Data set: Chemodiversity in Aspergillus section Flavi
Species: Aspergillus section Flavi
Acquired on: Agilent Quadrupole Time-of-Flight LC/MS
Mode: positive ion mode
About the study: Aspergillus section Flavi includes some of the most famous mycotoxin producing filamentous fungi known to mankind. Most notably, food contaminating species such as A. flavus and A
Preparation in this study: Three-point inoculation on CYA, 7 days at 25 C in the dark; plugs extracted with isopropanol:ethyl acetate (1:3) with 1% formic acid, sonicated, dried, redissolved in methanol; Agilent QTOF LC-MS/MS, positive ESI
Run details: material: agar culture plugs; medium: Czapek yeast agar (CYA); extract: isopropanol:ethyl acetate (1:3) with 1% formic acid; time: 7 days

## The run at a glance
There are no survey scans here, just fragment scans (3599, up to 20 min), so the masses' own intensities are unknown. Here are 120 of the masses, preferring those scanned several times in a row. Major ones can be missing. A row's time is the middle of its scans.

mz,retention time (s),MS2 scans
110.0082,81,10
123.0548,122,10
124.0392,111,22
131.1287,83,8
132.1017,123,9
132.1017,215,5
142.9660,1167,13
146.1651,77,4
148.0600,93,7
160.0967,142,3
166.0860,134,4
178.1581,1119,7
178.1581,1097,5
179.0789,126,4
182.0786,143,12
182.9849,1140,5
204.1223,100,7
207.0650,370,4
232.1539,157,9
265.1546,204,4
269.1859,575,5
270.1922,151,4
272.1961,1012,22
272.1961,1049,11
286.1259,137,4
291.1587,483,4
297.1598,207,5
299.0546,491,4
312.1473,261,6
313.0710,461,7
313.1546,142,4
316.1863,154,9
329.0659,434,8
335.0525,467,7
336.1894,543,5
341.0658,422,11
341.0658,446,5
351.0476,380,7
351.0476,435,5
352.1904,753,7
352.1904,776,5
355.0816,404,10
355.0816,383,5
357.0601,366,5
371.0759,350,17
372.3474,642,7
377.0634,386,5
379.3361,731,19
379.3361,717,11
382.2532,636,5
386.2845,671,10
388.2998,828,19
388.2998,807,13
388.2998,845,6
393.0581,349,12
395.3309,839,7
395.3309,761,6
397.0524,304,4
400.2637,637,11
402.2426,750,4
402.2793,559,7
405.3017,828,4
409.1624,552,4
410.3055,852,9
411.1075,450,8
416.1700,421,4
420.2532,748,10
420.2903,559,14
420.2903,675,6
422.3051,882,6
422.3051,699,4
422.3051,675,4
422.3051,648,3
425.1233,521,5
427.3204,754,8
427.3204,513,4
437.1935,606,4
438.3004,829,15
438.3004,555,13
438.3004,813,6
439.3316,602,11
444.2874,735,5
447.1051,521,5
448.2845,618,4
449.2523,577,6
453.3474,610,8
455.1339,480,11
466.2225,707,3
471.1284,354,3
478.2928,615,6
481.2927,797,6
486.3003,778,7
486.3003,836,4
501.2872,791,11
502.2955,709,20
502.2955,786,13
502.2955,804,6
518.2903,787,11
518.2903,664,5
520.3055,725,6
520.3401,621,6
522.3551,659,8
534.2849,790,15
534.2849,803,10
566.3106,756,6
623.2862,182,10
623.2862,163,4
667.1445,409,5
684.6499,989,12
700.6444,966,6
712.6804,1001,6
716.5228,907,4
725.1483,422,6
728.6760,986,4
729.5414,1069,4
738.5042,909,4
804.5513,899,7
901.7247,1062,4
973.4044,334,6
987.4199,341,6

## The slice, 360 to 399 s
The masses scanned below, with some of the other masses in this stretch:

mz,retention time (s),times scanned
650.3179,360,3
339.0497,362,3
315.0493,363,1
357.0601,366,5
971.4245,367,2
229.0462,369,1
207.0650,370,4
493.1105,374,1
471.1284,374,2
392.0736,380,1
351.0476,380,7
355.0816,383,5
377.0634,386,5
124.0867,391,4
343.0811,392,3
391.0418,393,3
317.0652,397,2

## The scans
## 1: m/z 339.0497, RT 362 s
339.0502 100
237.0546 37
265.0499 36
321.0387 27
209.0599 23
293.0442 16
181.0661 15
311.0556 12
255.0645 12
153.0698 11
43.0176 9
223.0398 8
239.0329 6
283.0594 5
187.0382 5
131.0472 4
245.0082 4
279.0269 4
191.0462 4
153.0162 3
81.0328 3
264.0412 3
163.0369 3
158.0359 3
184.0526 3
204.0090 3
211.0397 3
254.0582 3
Likely formula C18H10O7 ([M+H]+, ion C18H11O7+). Estimated probability 0.95.
Annotated peaks:
  43.0176 = C2H3O+
  187.0382 = C11H7O3+
  209.0599 = C14H9O2+
  237.0546 = C15H9O3+
  255.0645 = C15H11O4+
  265.0499 = C16H9O4+
  283.0594 = C16H11O5+
  293.0442 = C17H9O5+
  311.0556 = C17H11O6+
  339.0502 = C18H11O7+ precursor
Structure candidates for C18H10O7 [M+H]+, most likely first:
  6% O=C1c2cc(O)c(O)c(O)c2C(=O)c2c1cc1cc(O)ccc1c2O (in silico)
  4% Cc1cc2cc3c(c(O)c2c(=O)o1)C(=O)c1c(O)cc(O)cc1C3=O
  4% O=C1C2=CC=CC(=O)C2(O)C(=O)c2c1cc1c(c2O)C2C=COC2O1
  86% not listed

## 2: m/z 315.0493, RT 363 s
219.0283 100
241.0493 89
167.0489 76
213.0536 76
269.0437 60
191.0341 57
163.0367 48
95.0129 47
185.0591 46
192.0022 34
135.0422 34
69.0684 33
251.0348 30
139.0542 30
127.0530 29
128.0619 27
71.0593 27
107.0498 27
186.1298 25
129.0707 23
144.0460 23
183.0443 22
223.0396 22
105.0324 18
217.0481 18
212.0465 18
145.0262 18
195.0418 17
Composition C16H11O7+; not identified further. Estimated probability 0.99.
Annotated peaks:
  95.0129 = C5H3O2+
  105.0324 = C7H5O+
  127.0530 = C10H7+
  128.0619 = C10H8+•
  139.0542 = C11H7+
  167.0489 = C12H7O+
  183.0443 = C12H7O2+
  185.0591 = C12H9O2+
  191.0341 = C10H7O4+
  212.0465 = C13H8O3+•
  213.0536 = C13H9O3+
  219.0283 = C11H7O5+
  241.0493 = C14H9O4+
  269.0437 = C15H9O5+
Structure candidates for C16H10O7 [M+H]+, most likely first:
  5% Clostyrylpyrone C, C=C1OC(=O)c2c1cc(=O)oc2C=Cc1cc(O)c(O)c(O)c1
  4% Laccaic acid D, Cc1c(C(=O)O)c(O)cc2c1C(=O)c1c(O)cc(O)cc1C2=O
  3% Clostyrylpyrone D, C=C1OC(=O)c2c1cc(=O)oc2C=Cc1cc(O)c(O)cc1O
  88% not listed

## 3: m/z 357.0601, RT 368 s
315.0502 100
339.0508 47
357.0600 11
Composition C18H13O8+; not identified further. Estimated probability 0.91.
Annotated peaks:
  315.0502 = C16H11O7+
  357.0600 = C18H13O8+ precursor

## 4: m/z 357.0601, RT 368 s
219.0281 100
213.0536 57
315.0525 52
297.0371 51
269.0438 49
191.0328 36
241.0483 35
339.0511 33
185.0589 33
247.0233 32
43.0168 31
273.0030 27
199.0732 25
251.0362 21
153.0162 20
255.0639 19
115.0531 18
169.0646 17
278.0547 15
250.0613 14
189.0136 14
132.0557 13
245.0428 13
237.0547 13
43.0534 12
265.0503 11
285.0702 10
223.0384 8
Likely formula C18H12O8 ([M+H]+, ion C18H13O8+). Estimated probability 0.95.
Annotated peaks:
  43.0168 = C2H3O+
  115.0531 = C9H7+
  169.0646 = C12H9O+
  185.0589 = C12H9O2+
  191.0328 = C10H7O4+
  213.0536 = C13H9O3+
  219.0281 = C11H7O5+
  237.0547 = C15H9O3+
  241.0483 = C14H9O4+
  247.0233 = C12H7O6+
  250.0613 = C16H10O3+•
  255.0639 = C15H11O4+
  269.0438 = C15H9O5+

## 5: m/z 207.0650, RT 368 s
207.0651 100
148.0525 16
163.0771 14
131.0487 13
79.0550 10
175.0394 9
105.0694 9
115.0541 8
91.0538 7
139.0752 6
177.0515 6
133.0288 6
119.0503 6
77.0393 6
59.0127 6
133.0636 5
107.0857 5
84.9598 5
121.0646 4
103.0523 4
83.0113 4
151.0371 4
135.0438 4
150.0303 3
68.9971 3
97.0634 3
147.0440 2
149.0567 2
Composition C11H11O4+; not identified further. Estimated probability 0.97.
Annotated peaks:
  59.0127 = C2H3O2+
  68.9971 = C3HO2+
  77.0393 = C6H5+
  79.0550 = C6H7+
  91.0538 = C7H7+
  105.0694 = C8H9+
  107.0857 = C8H11+
  115.0541 = C9H7+
  121.0646 = C8H9O+
  131.0487 = C9H7O+
  133.0288 = C8H5O2+
  133.0636 = C9H9O+
  135.0438 = C8H7O2+
  147.0440 = C9H7O2+
  148.0525 = C9H8O2+•
  150.0303 = C8H6O3+•
  175.0394 = C10H7O3+
  207.0651 = C11H11O4+ precursor
Structure candidates for C11H10O4 [M+H]+, most likely first:
  14% 7-hydroxy-3-(hydroxymethyl)-5-methylisochromen-1-one, Cc1cc(O)cc2c(=O)oc(CO)cc12
  3% 6-Hydroxymethylherniarin, COc1cc2oc(=O)ccc2cc1CO
  83% not listed

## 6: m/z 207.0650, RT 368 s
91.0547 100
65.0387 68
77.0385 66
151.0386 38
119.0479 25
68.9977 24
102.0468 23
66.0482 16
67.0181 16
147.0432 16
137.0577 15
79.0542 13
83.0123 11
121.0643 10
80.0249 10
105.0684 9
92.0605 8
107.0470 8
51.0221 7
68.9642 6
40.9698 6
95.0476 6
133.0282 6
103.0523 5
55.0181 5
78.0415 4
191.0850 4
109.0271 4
Composition C11H11O4+; not identified further. Estimated probability 0.99.
Annotated peaks:
  51.0221 = C4H3+
  55.0181 = C3H3O+
  65.0387 = C5H5+
  67.0181 = C4H3O+
  68.9977 = C3HO2+
  77.0385 = C6H5+
  79.0542 = C6H7+
  83.0123 = C4H3O2+
  91.0547 = C7H7+
  102.0468 = C8H6+•
  121.0643 = C8H9O+
  133.0282 = C8H5O2+
  147.0432 = C9H7O2+
  151.0386 = C8H7O3+

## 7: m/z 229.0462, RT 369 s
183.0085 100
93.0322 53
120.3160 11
Composition C11H10NaO4+; not identified further. This ion alone may not settle the call. Much of the strong signal is not assigned to this ion.

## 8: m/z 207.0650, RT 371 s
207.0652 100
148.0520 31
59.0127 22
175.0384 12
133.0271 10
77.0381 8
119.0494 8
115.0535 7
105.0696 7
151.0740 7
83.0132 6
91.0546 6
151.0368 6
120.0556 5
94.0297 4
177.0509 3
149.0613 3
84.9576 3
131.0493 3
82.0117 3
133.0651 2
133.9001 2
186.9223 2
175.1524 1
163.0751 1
Composition C11H11O4+; not identified further. Estimated probability 0.99.
Annotated peaks:
  59.0127 = C2H3O2+
  77.0381 = C6H5+
  83.0132 = C4H3O2+
  91.0546 = C7H7+
  105.0696 = C8H9+
  115.0535 = C9H7+
  119.0494 = C8H7O+
  131.0493 = C9H7O+
  133.0651 = C9H9O+
  148.0520 = C9H8O2+•
  163.0751 = C10H11O2+
  175.0384 = C10H7O3+
  207.0652 = C11H11O4+ precursor

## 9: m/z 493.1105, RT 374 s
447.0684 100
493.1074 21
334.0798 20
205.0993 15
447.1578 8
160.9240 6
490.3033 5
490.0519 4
Ion formula probably C24H22NaO10+. This ion alone may not settle the call. Estimated probability 0.79.
Annotated peaks:
  334.0798 = C18H15NaO5+•
  447.0684 = C22H16NaO9+
  493.1074 = C24H22NaO10+ precursor

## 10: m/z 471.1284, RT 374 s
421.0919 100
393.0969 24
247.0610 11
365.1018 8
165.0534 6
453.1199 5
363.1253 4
Likely formula C24H22O10 ([M+H]+, ion C24H23O10+). Estimated probability 0.72.
Annotated peaks:
  165.0534 = C9H9O3+
  365.1018 = C21H17O6+
  393.0969 = C22H17O7+
  421.0919 = C23H17O8+

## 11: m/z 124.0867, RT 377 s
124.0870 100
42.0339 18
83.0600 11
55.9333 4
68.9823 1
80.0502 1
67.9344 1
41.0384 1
Composition C6H10N3+; not identified further. Estimated probability 1.00.
Annotated peaks:
  41.0384 = C3H5+
  42.0339 = C2H4N+
  80.0502 = C5H6N+
  83.0600 = C4H7N2+
  124.0870 = C6H10N3+ precursor

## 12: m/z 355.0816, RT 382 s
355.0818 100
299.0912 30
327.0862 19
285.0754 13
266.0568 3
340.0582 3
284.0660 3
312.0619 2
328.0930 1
Likely formula C19H14O7 ([M+H]+, ion C19H15O7+). Estimated probability 0.95.
Annotated peaks:
  285.0754 = C16H13O5+
  299.0912 = C17H15O5+
  327.0862 = C18H15O6+
  355.0818 = C19H15O7+ precursor
Structure candidates for C19H14O7 [M+H]+, most likely first:
  18% COc1cccc2oc3c4c(cc(OC)c3c(=O)c12)OC1OC2OC2C41
  17% COc1cccc2oc3c4c(cc(OC)c3c(=O)c12)OC1OC=CC41O
  6% COc1ccc(O)c2c(=O)c3c(OC)c4c(cc3oc12)C1C=COC1O4
  59% not listed

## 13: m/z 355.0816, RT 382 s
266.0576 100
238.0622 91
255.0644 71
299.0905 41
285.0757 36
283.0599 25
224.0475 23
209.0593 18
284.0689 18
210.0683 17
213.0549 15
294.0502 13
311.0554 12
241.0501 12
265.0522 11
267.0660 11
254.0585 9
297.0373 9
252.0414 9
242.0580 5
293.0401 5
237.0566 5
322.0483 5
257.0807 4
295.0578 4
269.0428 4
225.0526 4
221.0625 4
Likely formula C19H14O7 ([M+H]+, ion C19H15O7+). Estimated probability 0.97.
Annotated peaks:
  209.0593 = C14H9O2+
  213.0549 = C13H9O3+
  238.0622 = C15H10O3+•
  241.0501 = C14H9O4+
  255.0644 = C15H11O4+
  257.0807 = C15H13O4+
  266.0576 = C16H10O4+•
  283.0599 = C16H11O5+
  285.0757 = C16H13O5+
  299.0905 = C17H15O5+
  311.0554 = C17H11O6+

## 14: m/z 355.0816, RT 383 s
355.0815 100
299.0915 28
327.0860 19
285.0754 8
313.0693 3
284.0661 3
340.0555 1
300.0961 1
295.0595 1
Likely formula C19H14O7 ([M+H]+, ion C19H15O7+). Estimated probability 0.96.
Annotated peaks:
  285.0754 = C16H13O5+
  295.0595 = C17H11O5+
  299.0915 = C17H15O5+
  313.0693 = C17H13O6+
  327.0860 = C18H15O6+
  355.0815 = C19H15O7+ precursor
Structure candidates for C19H14O7 [M+H]+, most likely first:
  18% COc1cccc2oc3c4c(cc(OC)c3c(=O)c12)OC1OC2OC2C41
  17% COc1cccc2oc3c4c(cc(OC)c3c(=O)c12)OC1OC=CC41O
  6% COc1ccc(O)c2c(=O)c3c(OC)c4c(cc3oc12)C1C=COC1O4
  59% not listed

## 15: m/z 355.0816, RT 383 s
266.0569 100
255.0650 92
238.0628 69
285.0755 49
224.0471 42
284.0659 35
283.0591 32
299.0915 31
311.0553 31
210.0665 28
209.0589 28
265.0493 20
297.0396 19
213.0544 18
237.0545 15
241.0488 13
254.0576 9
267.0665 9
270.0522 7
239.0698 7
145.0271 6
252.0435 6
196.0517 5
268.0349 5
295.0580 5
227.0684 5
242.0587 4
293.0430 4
Likely formula C19H14O7 ([M+H]+, ion C19H15O7+). Estimated probability 0.97.
Annotated peaks:
  209.0589 = C14H9O2+
  210.0665 = C14H10O2+•
  213.0544 = C13H9O3+
  224.0471 = C14H8O3+•
  237.0545 = C15H9O3+
  238.0628 = C15H10O3+•
  239.0698 = C15H11O3+
  241.0488 = C14H9O4+
  255.0650 = C15H11O4+
  265.0493 = C16H9O4+
  266.0569 = C16H10O4+•
  283.0591 = C16H11O5+
  285.0755 = C16H13O5+
  293.0430 = C17H9O5+
  297.0396 = C16H9O6+
  299.0915 = C17H15O5+
  311.0553 = C17H11O6+

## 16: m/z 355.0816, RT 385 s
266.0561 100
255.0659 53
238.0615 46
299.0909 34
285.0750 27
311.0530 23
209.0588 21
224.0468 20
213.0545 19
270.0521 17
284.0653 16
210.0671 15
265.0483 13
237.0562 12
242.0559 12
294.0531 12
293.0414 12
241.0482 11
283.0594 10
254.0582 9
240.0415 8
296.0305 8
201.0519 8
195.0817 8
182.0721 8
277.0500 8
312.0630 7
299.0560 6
Likely formula C19H14O7 ([M+H]+, ion C19H15O7+). Estimated probability 0.96.
Annotated peaks:
  209.0588 = C14H9O2+
  210.0671 = C14H10O2+•
  213.0545 = C13H9O3+
  224.0468 = C14H8O3+•
  238.0615 = C15H10O3+•
  241.0482 = C14H9O4+
  242.0559 = C14H10O4+•
  265.0483 = C16H9O4+
  266.0561 = C16H10O4+•
  270.0521 = C15H10O5+•
  277.0500 = C17H9O4+
  283.0594 = C16H11O5+
  285.0750 = C16H13O5+
  299.0909 = C17H15O5+

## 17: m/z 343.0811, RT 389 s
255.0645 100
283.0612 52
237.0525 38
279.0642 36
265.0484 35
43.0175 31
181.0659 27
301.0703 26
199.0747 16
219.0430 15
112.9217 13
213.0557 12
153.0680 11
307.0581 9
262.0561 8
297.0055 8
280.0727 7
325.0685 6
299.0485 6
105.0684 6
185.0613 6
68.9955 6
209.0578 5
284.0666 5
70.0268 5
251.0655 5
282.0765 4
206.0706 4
Composition C18H15O7+; not identified further. Estimated probability 0.99.
Annotated peaks:
  43.0175 = C2H3O+
  199.0747 = C13H11O2+
  255.0645 = C15H11O4+
  265.0484 = C16H9O4+
  279.0642 = C17H11O4+
  301.0703 = C16H13O6+

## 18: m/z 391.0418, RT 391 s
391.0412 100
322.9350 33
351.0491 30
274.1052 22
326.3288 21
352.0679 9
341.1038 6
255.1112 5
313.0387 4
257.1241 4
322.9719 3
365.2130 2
Ion formula probably C19H12NaO8+. A better scan would help confirm this.

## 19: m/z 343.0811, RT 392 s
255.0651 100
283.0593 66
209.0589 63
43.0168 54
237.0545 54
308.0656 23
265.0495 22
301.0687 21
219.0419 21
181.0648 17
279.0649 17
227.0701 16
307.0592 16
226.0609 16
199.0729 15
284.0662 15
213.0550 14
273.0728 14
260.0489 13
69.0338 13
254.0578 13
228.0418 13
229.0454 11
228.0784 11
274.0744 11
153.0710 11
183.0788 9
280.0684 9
Likely formula C18H14O7 ([M+H]+, ion C18H15O7+). Estimated probability 0.87.
Annotated peaks:
  43.0168 = C2H3O+
  69.0338 = C4H5O+
  181.0648 = C13H9O+
  209.0589 = C14H9O2+
  213.0550 = C13H9O3+
  227.0701 = C14H11O3+
  228.0418 = C13H8O4+•
  228.0784 = C14H12O3+•
  237.0545 = C15H9O3+
  254.0578 = C15H10O4+•
  255.0651 = C15H11O4+
  265.0495 = C16H9O4+
  279.0649 = C17H11O4+
  283.0593 = C16H11O5+
  284.0662 = C16H12O5+•
  307.0592 = C18H11O5+
Structure candidates for C18H14O7 [M+H]+, most likely first:
  21% O=C1CC(O)Cc2c1c(O)c1c(O)c3c(cc1c2O)OC1OC=CC31
  3% CC(=O)CC(=O)Cc1cc2cc3cc(O)cc(O)c3c(O)c2c(=O)o1
  76% not listed

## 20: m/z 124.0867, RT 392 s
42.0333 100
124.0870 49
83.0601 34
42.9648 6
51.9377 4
Composition C6H10N3+; not identified further. Estimated probability 0.98.
Annotated peaks:
  42.0333 = C2H4N+
  83.0601 = C4H7N2+
  124.0870 = C6H10N3+ precursor

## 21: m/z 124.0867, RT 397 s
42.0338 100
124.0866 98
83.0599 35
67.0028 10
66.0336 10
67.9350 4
Composition C6H10N3+; not identified further. Estimated probability 1.00.
Annotated peaks:
  42.0338 = C2H4N+
  66.0336 = C4H4N+
  83.0599 = C4H7N2+
  124.0866 = C6H10N3+ precursor

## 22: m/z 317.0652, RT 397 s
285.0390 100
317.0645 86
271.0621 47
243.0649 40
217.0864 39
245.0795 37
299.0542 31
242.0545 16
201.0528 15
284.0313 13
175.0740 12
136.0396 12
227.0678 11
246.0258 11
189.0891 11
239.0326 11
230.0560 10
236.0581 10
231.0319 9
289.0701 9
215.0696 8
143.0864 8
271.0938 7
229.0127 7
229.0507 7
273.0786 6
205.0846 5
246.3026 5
Composition C16H13O7+; not identified further. Estimated probability 1.00.
Annotated peaks:
  215.0696 = C13H11O3+
  217.0864 = C13H13O3+
  243.0649 = C14H11O4+
  245.0795 = C14H13O4+
  284.0313 = C15H8O6+•
  285.0390 = C15H9O6+
  289.0701 = C15H13O6+
  299.0542 = C16H11O6+
  317.0645 = C16H13O7+ precursor

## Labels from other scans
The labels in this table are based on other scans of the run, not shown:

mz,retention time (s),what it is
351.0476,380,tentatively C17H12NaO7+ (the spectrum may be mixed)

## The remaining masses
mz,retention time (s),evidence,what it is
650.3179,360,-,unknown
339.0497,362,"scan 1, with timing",probably [M+H-H2O]+ of the molecule that gives 357.0601 (C18H12O8)
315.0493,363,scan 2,C16H11O7+
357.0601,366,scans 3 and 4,probably C18H12O8 [M+H]+
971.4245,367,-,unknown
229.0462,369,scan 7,probably C11H10NaO4+ (the spectrum may be mixed)
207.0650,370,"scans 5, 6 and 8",C11H11O4+
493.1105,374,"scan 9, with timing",probably [M+Na]+ of the molecule that gives 471.1284 (C24H22O10)
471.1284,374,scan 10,probably C24H22O10 [M+H]+
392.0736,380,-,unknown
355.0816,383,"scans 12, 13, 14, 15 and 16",probably C19H14O7 [M+H]+
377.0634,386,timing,probably [M+Na]+ of the molecule that gives 355.0816 (C19H14O7)
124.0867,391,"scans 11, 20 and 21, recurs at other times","C6H10N3+ (perhaps background, or a peak's tail)"
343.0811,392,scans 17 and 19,probably C18H14O7 [M+H]+
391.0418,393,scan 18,tentatively C19H12NaO8+
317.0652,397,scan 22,C16H13O7+

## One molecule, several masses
- At 366 s, 2 masses probably come from one molecule, C18H12O8: 357.0601 [M+H]+ and 339.0497 [M+H-H2O]+.
- At 374 s, 2 masses probably come from one molecule, C24H22O10: 471.1284 [M+H]+ and 493.1105 [M+Na]+.
- At 383 s, 2 masses probably come from one molecule, C19H14O7: 355.0816 [M+H]+ and 377.0634 [M+Na]+.